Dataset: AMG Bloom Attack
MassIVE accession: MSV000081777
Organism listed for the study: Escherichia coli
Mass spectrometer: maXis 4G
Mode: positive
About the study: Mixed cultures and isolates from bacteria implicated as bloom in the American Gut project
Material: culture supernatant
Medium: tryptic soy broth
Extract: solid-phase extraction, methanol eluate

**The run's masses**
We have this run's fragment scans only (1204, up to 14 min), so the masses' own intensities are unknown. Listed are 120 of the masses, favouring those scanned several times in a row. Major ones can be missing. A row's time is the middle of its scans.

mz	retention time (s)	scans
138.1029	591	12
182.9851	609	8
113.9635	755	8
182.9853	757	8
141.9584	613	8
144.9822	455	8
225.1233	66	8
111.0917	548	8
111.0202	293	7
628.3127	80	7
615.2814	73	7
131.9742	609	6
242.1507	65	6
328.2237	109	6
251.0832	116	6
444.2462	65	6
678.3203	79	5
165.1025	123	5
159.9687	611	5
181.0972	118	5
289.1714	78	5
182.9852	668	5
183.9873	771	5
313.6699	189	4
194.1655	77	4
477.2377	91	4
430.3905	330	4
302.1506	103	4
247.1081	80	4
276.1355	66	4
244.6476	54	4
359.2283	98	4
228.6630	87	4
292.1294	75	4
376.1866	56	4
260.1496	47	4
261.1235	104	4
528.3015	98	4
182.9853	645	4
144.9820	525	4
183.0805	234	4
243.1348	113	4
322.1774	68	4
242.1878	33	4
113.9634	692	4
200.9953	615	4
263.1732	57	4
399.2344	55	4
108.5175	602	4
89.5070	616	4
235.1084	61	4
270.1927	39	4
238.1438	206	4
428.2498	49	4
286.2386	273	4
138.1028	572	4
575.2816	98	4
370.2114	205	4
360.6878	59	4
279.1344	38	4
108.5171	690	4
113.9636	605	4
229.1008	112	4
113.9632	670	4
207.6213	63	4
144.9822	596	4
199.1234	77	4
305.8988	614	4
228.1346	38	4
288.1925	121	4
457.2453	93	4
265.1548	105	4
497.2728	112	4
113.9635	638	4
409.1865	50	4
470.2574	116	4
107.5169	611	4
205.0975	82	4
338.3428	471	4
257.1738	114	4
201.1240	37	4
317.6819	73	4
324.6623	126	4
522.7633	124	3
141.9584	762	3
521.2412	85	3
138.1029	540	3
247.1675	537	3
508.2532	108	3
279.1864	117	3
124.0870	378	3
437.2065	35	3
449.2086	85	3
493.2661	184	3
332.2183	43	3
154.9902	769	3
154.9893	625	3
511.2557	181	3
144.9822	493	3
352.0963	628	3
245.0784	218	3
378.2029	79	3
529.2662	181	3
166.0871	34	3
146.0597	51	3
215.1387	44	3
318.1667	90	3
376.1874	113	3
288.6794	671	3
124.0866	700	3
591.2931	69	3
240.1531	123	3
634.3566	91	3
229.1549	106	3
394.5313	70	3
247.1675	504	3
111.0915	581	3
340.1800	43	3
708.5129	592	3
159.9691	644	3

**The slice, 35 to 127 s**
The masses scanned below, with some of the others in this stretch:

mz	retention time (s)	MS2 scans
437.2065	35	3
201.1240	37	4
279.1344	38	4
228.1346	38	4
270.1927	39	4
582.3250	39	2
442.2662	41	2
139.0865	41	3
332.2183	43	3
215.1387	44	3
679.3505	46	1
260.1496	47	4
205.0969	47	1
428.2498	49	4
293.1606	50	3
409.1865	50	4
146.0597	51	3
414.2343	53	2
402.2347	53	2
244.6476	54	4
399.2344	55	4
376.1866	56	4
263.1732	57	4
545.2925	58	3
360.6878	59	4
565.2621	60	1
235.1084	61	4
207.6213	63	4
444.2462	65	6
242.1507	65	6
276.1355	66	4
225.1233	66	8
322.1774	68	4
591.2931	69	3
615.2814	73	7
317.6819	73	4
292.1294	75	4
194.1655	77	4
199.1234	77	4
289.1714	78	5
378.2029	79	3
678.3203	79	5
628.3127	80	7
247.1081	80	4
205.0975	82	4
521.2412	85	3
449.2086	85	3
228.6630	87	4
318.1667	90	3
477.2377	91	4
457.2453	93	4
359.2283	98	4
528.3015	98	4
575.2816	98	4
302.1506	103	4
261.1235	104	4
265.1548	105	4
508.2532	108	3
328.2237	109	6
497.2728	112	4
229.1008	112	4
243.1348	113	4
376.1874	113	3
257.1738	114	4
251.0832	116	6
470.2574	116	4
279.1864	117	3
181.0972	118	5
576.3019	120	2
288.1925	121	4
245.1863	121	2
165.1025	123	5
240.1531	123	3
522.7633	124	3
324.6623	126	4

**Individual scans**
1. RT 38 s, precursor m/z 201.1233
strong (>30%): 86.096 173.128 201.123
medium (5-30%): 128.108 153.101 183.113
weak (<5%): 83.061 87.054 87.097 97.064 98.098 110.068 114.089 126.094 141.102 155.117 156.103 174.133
Likely formula C9H16N2O3 ([M+H]+, ion C9H17N2O3+). Estimated probability 0.94.

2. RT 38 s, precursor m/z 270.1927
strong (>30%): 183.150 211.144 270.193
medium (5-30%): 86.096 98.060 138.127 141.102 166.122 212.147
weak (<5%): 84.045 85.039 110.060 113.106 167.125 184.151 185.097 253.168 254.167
Likely formula C12H23N5O2 ([M+H]+, ion C12H24N5O2+). Estimated probability 0.97.
Candidates for C12H23N5O2 [M+H]+, with the chance of each: cyclo(L-Leu-Arg), CC(C)CC1NC(=O)C(CCCNC(=N)N)NC1=O (0.44); CCC(C)C1NC(=O)C(CCCNC(=N)N)NC1=O (in silico) (0.07); something else (0.49)

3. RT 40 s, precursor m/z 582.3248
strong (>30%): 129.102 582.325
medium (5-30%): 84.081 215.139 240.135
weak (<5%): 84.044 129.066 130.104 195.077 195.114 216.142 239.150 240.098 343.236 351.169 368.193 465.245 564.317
Likely formula C26H43N7O8 ([M+H]+, ion C26H44N7O8+). Estimated probability 0.99. Class: Polypeptides.

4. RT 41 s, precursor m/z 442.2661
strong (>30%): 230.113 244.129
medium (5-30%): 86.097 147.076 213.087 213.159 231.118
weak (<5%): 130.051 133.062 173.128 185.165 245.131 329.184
Fragments: 244.129 C10H18N3O4+, 230.113 C9H16N3O4+, 86.097 C5H12N+. Likely formula C20H35N5O6 ([M+H]+, ion C20H36N5O6+). Estimated probability 0.98.
Candidates for C20H35N5O6 [M+H]+, with the chance of each: CCC(C)C(N)C(=O)NC(C(=O)N1CCCC1C(=O)NC(CC(N)=O)C(=O)O)C(C)C (in silico) (0.08); CC(C)CC(N)C(=O)NC(C(=O)N1CCCC1C(=O)NC(CC(N)=O)C(=O)O)C(C)C (in silico) (0.04); something else (0.88)

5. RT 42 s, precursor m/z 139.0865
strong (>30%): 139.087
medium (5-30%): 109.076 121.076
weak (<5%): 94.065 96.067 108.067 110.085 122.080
Likely formula C7H10N2O ([M+H]+, ion C7H11N2O+). Estimated probability 0.93.
Candidates for C7H10N2O [M+H]+, with the chance of each: 2-(3-methylpyrazin-2-yl)ethanol, Cc1nccnc1CCO (0.24); 2-(6-methylpyrazin-2-yl)ethanol, Cc1cncc(CCO)n1 (0.21); 2-(5-methylpyrazin-2-yl)ethanol, Cc1cnc(CCO)cn1 (0.05); 3-(2-methyl-1H-imidazol-5-yl)prop-2-en-1-ol, Cc1ncc(C=CCO)[nH]1 (0.03); something else (0.47)

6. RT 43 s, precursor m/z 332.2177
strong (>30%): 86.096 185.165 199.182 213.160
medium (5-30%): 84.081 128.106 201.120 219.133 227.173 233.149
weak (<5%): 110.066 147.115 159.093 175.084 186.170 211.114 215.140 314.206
Fragment formulas: 213.160 C11H21N2O2+, 199.182 C11H23N2O+, 185.165 C10H21N2O+, 86.096 C5H12N+. Likely formula C15H29N3O5 ([M+H]+, ion C15H30N3O5+). Estimated probability 0.96.
Candidates for C15H29N3O5 [M+H]+, with the chance of each: Leu-Val-Thr, CC(C)CC(N)C(=O)NC(C(=O)NC(C(=O)O)C(C)O)C(C)C (0.09); Val-Leu-Thr, CC(C)CC(NC(=O)C(N)C(C)C)C(=O)NC(C(=O)O)C(C)O (0.05); Ile-Val-Thr, CCC(C)C(N)C(=O)NC(C(=O)NC(C(=O)O)C(C)O)C(C)C (0.04); something else (0.82)

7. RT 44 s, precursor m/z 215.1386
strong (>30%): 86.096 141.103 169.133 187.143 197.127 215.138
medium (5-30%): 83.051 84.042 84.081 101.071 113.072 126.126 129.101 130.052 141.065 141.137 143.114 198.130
Assigned ions: 197.127 C10H17N2O2+, 187.143 C9H19N2O2+, 169.133 C9H17N2O+, 141.103 C7H13N2O+. Likely formula C10H18N2O3 ([M+H]+, ion C10H19N2O3+). Estimated probability 0.91.
Candidates for C10H18N2O3 [M+H]+, with the chance of each: CC(C)CC1NC(=O)C(C(C)O)NC1=O (0.21); 3-butan-2-yl-6-(1-hydroxyethyl)piperazine-2,5-dione, CCC(C)C1NC(=O)C(C(C)O)NC1=O (in silico) (0.07); CCC(C)C1NC(=O)C(CCO)NC1=O (in silico) (0.03); something else (0.69)

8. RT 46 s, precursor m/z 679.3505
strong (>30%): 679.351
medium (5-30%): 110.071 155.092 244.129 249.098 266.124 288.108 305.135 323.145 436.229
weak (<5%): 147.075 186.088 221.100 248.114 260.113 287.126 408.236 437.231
Likely formula C29H46N10O9 ([M+H]+, ion C29H47N10O9+). Estimated probability 0.99. Class: Polypeptides.
Candidates for C29H46N10O9 [M+H]+, with the chance of each: CC(C)CC(NC(=O)CNC(=O)C(CCC(N)=O)NC(=O)C(N)Cc1cnc[nH]1)C(=O)N1CCCC1C(=O)NC(CCC(N)=O)C(=O)O (0.19); CCC(C)C(NC(=O)CNC(=O)C(CCC(N)=O)NC(=O)C(N)Cc1cnc[nH]1)C(=O)N1CCCC1C(=O)NC(CCC(N)=O)C(=O)O (in silico) (0.05); something else (0.76)

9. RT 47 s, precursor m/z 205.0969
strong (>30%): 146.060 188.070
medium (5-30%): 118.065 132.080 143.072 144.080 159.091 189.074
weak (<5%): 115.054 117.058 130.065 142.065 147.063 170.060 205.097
Tryptophan, C11H12N2O2, [M+H]+, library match (level 2). SMILES NC(Cc1c[nH]c2ccccc12)C(=O)O Could also be O=C(O)CNCc1c[nH]c2ccccc12.

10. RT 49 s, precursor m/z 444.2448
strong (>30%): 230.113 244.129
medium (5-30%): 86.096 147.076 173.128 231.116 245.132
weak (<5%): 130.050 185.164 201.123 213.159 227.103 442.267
Likely formula C19H33N5O7 ([M+H]+, ion C19H34N5O7+). Estimated probability 0.97.
Candidates for C19H33N5O7 [M+H]+, with the chance of each: CCC(C)C(NC(=O)C(N)CO)C(=O)N1CCCC1C(=O)NC(CCC(N)=O)C(=O)O (in silico) (0.09); CC(C)CC(NC(=O)C(N)CO)C(=O)N1CCCC1C(=O)NC(CCC(N)=O)C(=O)O (in silico) (0.06); something else (0.85)

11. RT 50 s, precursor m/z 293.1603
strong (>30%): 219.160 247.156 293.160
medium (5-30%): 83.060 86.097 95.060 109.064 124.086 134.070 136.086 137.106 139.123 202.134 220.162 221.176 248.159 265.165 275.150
The ion is C14H21N4O3+. Estimated probability 0.99. Class: Carboxylic acids and derivatives.
Candidates for C14H20N4O3 [M+H]+, with the chance of each: CC(C)CC1NC=CN(C(Cc2cnc[nH]2)C(=O)O)C1=O (in silico) (0.10); something else (0.90)

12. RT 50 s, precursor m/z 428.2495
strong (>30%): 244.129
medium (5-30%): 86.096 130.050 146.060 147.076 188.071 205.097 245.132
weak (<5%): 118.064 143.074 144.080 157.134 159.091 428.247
Likely formula C19H33N5O6 ([M+H]+, ion C19H34N5O6+). Estimated probability 0.97. Class: Polypeptides.
Candidates for C19H33N5O6 [M+H]+, with the chance of each: CC(C)CC(NC(=O)C(C)N)C(=O)N1CCCC1C(=O)NC(CCC(N)=O)C(=O)O (in silico) (0.13); CCC(C)C(NC(=O)C(C)N)C(=O)N1CCCC1C(=O)NC(CCC(N)=O)C(=O)O (in silico) (0.08); something else (0.79)

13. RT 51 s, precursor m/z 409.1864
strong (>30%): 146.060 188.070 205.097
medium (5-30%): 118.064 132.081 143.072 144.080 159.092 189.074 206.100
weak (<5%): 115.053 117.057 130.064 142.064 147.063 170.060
Elutes with scan 9, and the two masses fit one molecule, C11H12N2O2, as [M+H]+ there and [2M+H]+ here. That would make the ion C22H25N4O4+.

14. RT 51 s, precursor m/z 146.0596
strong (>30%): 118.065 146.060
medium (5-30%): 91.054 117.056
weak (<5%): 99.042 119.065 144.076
The ion is C9H8NO+. May be an in-source fragment. Estimated probability 1.00.

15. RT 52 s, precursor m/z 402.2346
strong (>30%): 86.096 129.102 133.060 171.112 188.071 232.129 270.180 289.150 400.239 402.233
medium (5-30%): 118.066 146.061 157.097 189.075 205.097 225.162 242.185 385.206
Likely formula C17H31N5O6 ([M+H]+, ion C17H32N5O6+). Estimated probability 0.98.
Candidates for C17H31N5O6 [M+H]+, with the chance of each: CCC(C)C(N)C(=O)NCC(=O)NC(C(=O)NC(CC(N)=O)C(=O)O)C(C)C (in silico) (0.07); CC(C)CC(N)C(=O)NCC(=O)NC(C(=O)NC(CC(N)=O)C(=O)O)C(C)C (in silico) (0.05); something else (0.88)

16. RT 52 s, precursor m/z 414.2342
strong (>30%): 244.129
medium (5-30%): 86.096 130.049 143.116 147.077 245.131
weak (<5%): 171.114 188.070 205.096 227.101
Assigned ions: 244.129 C10H18N3O4+, 147.077 C5H11N2O3+. Likely formula C18H31N5O6 ([M+H]+, ion C18H32N5O6+). Estimated probability 0.99. Class: Polypeptides.
Candidates for C18H31N5O6 [M+H]+, with the chance of each: CCC(C)C(NC(=O)CN)C(=O)N1CCCC1C(=O)NC(CCC(N)=O)C(=O)O (in silico) (0.11); CC(C)CC(NC(=O)CN)C(=O)N1CCCC1C(=O)NC(CCC(N)=O)C(=O)O (in silico) (0.05); something else (0.84)

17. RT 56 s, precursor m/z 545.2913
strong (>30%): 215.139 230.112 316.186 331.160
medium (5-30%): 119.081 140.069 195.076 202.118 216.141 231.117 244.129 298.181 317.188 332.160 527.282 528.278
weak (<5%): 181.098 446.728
Likely formula C23H40N6O9 ([M+H]+, ion C23H41N6O9+). Estimated probability 0.97. Class: Carboxylic acids and derivatives.
Candidates for C23H40N6O9 [M+H]+, with the chance of each: CC(C)C(NC(=O)C1CCCN1C(=O)C(NC(=O)C(CCC(N)=O)NC(=O)C(N)C(C)O)C(C)O)C(=O)O (in silico) (0.22); something else (0.78)

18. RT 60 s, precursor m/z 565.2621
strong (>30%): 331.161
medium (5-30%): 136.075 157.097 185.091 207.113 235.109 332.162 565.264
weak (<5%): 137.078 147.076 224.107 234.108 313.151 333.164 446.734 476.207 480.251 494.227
Peaks explained: 331.161 C13H23N4O6+, 185.091 C8H13N2O3+, 157.097 C7H13N2O2+, 136.075 C8H10NO+. Likely formula C25H36N6O9 ([M+H]+, ion C25H37N6O9+). Estimated probability 0.99. Class: Polypeptides.
Candidates for C25H36N6O9 [M+H]+, with the chance of each: CC(N)C(=O)NC(Cc1ccc(O)cc1)C(=O)N1CCCC1C(=O)NC(CO)C(=O)NCC(=O)NC(C)C(=O)O (in silico) (0.10); CC(NC(=O)CNC(=O)C(CO)NC(=O)C1CCCN1C(=O)C(C)NC(=O)C(N)Cc1ccc(O)cc1)C(=O)O (in silico) (0.03); something else (0.87)

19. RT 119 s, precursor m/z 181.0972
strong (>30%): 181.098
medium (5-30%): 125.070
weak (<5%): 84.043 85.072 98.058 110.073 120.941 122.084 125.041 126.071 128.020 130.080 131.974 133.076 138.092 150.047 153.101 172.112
Losses from the precursor: CO to 153.101, HNCO to 138.092. Best ion formula, uncertain: C9H13N2O2+. Estimated probability 0.81.

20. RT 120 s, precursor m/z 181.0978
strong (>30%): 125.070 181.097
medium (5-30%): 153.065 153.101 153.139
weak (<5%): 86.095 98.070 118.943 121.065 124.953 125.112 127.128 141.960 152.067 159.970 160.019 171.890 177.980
Losses from the precursor: CO to 153.101, C2H4 to 153.065. Fragments: 153.101 C8H13N2O+, 153.065 C7H9N2O2+, 125.070 C6H9N2O+. Best ion formula, uncertain: C9H13N2O2+. Estimated probability 0.79.

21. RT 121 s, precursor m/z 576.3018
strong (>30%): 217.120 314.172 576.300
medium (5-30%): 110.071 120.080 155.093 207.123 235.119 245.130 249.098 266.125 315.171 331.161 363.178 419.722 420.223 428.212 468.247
Tentative formulas, best first: C27H46NO12+ 0.13. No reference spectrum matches.

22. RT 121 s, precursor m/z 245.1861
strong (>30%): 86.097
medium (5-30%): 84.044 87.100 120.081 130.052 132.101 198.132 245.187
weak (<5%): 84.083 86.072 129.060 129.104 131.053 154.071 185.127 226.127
Peaks explained: 132.101 C6H14NO2+, 120.081 C8H10N+, 86.097 C5H12N+, 84.044 C4H6NO+. [M+H]+ of C12H24N2O3; probably H-Ile-Leu-OH, CCC(C)C(N)C(=O)NC(CC(C)C)C(=O)O or a near isomer. Estimated probability 0.76. Class: Carboxylic acids and derivatives.

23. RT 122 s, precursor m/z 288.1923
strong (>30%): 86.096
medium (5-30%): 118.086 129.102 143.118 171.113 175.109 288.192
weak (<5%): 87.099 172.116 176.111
[M+H]+ of C13H25N3O4; a weak lead is Ile-Gly-Val, CCC(C)C(N)C(=O)NCC(=O)NC(C(=O)O)C(C)C or something close to it. Estimated probability 0.56. Class: Polypeptides.

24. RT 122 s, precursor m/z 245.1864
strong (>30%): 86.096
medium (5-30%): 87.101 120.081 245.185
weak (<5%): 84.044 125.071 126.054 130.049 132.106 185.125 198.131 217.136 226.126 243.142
Assigned ions: 130.049 C5H8NO3+, 120.081 C8H10N+, 86.096 C5H12N+. [M+H]+ of C12H24N2O3; probably H-Ile-Leu-OH, CCC(C)C(N)C(=O)NC(CC(C)C)C(=O)O or a near isomer. Estimated probability 0.75. Class: Carboxylic acids and derivatives.

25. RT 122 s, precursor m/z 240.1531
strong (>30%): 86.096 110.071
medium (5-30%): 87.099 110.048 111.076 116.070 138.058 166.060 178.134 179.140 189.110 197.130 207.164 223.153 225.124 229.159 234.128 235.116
Fragments with one fitting formula: 86.096 C5H12N+. Often a marker: 86.096 (leucine or isoleucine immonium); isomers are possible. Tentative formulas, best first: C12H22N3S+ 0.24. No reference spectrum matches.

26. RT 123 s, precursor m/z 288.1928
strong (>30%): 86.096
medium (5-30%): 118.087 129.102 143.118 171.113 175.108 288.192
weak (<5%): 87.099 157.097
[M+H]+ of C13H25N3O4; a weak lead is Ile-Gly-Val, CCC(C)C(N)C(=O)NCC(=O)NC(C(=O)O)C(C)C or something close to it. Estimated probability 0.56. Class: Polypeptides.

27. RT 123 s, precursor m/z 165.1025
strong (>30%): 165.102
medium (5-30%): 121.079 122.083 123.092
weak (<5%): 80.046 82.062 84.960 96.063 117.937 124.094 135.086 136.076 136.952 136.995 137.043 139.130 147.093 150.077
Losses from the precursor: H2O to 147.093, C2H2O to 123.092. Likely formula C9H12N2O ([M+H]+, ion C9H13N2O+). Estimated probability 0.91. Class: Diazines. A better scan would help confirm this.

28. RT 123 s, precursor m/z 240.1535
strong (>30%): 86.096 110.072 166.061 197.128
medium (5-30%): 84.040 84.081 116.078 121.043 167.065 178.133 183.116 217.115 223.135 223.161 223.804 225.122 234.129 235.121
Fragments with one fitting formula: 86.096 C5H12N+, 84.081 C5H10N+. Often a marker: 86.096 (leucine or isoleucine immonium), 84.081 (lysine or pipecolate immonium); isomers are possible. Formula: undetermined. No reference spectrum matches.

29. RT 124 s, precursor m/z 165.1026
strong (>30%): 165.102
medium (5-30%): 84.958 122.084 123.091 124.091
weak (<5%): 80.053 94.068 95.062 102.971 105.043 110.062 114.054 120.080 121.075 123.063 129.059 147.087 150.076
Losses from the precursor: C2H2O to 123.091, CH3NO to 120.080. Likely formula C9H12N2O ([M+H]+, ion C9H13N2O+). Estimated probability 0.91. Class: Diazines. A better scan would help confirm this.

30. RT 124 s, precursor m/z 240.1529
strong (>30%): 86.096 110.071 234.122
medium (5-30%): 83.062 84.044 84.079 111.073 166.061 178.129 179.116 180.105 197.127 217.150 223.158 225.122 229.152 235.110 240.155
Fragments with one fitting formula: 86.096 C5H12N+. Often a marker: 86.096 (leucine or isoleucine immonium); isomers are possible. Formula: undetermined. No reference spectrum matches.

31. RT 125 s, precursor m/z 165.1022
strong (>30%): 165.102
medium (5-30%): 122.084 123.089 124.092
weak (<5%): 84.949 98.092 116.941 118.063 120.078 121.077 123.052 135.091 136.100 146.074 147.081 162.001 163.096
The ion is C9H13N2O+. A better scan would help confirm this.

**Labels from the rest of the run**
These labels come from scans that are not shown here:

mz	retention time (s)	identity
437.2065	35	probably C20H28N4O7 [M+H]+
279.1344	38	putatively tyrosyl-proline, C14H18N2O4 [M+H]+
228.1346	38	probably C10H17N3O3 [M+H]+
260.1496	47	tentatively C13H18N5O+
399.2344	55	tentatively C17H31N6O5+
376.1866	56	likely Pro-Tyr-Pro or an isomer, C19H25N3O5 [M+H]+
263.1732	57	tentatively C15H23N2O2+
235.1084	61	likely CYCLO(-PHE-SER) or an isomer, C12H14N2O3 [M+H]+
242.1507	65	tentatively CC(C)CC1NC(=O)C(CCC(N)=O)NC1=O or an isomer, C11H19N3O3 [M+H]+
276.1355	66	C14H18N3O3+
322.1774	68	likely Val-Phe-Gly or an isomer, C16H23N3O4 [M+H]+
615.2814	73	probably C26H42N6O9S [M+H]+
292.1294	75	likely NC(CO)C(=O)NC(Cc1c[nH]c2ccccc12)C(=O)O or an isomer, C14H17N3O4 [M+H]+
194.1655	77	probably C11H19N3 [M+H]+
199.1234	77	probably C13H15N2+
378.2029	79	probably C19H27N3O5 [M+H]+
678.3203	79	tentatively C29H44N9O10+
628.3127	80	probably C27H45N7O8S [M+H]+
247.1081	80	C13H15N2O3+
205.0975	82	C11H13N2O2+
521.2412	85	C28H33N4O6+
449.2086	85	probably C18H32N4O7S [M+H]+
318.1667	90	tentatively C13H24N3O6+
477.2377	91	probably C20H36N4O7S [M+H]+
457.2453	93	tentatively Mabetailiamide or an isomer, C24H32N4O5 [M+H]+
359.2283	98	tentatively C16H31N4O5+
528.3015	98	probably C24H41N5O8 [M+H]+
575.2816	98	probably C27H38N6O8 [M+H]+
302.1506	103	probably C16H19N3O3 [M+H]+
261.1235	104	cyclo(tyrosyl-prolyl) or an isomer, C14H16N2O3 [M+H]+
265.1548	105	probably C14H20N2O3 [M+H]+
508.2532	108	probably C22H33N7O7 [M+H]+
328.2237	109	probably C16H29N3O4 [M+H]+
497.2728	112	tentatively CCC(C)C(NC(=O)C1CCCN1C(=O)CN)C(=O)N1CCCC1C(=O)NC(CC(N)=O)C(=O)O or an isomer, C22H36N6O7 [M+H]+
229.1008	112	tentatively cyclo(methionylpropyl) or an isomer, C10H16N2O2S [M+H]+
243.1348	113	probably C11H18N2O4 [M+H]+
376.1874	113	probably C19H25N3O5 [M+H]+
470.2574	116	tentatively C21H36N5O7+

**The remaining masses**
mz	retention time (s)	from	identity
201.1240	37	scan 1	probably C9H16N2O3 [M+H]+
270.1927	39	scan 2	probably C12H23N5O2 [M+H]+
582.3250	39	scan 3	probably C26H43N7O8 [M+H]+
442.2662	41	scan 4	probably C20H35N5O6 [M+H]+
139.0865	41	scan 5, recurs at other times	probably C7H10N2O [M+H]+ (perhaps background, or a peak's tail)
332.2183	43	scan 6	probably C15H29N3O5 [M+H]+
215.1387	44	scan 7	probably C10H18N2O3 [M+H]+
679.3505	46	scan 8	probably C29H46N10O9 [M+H]+
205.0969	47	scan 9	putatively Tryptophan or an isomer, C11H12N2O2 [M+H]+
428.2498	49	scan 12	probably C19H33N5O6 [M+H]+
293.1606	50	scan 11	C14H21N4O3+
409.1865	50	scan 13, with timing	probably [2M+H]+ of the molecule that gives 205.0969 (putatively Tryptophan or an isomer)
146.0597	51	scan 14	C9H8NO+
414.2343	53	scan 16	probably C18H31N5O6 [M+H]+
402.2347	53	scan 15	probably C17H31N5O6 [M+H]+
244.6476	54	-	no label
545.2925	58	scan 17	probably C23H40N6O9 [M+H]+
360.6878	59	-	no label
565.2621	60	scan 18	probably C25H36N6O9 [M+H]+
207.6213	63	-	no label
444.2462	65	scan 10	probably C19H33N5O7 [M+H]+
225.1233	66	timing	probably [M+H-NH3]+ of the molecule that gives 242.1507 (tentatively CC(C)CC1NC(=O)C(CCC(N)=O)NC1=O or an isomer)
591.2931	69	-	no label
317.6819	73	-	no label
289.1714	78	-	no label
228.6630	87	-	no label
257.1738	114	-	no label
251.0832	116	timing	probably [M+Na]+ of the molecule that gives 229.1008 (tentatively cyclo(methionylpropyl) or an isomer)
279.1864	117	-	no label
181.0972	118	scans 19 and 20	tentatively C9H13N2O2+
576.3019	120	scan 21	no label
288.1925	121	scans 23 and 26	tentatively Ile-Gly-Val or an isomer, C13H25N3O4 [M+H]+
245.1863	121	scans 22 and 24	likely H-Ile-Leu-OH or an isomer, C12H24N2O3 [M+H]+
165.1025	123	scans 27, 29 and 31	probably C9H12N2O [M+H]+
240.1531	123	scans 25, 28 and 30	no label
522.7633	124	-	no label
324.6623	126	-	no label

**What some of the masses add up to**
- At 47 s, 2 masses probably come from one molecule, putatively Tryptophan or an isomer (C11H12N2O2): 205.0969 [M+H]+ and 409.1865 [2M+H]+.
- At 65 s, 2 masses probably come from one molecule, tentatively CC(C)CC1NC(=O)C(CCC(N)=O)NC1=O or an isomer (C11H19N3O3): 242.1507 [M+H]+ and 225.1233 [M+H-NH3]+.
- At 112 s, 2 masses probably come from one molecule, tentatively cyclo(methionylpropyl) or an isomer (C10H16N2O2S): 229.1008 [M+H]+ and 251.0832 [M+Na]+.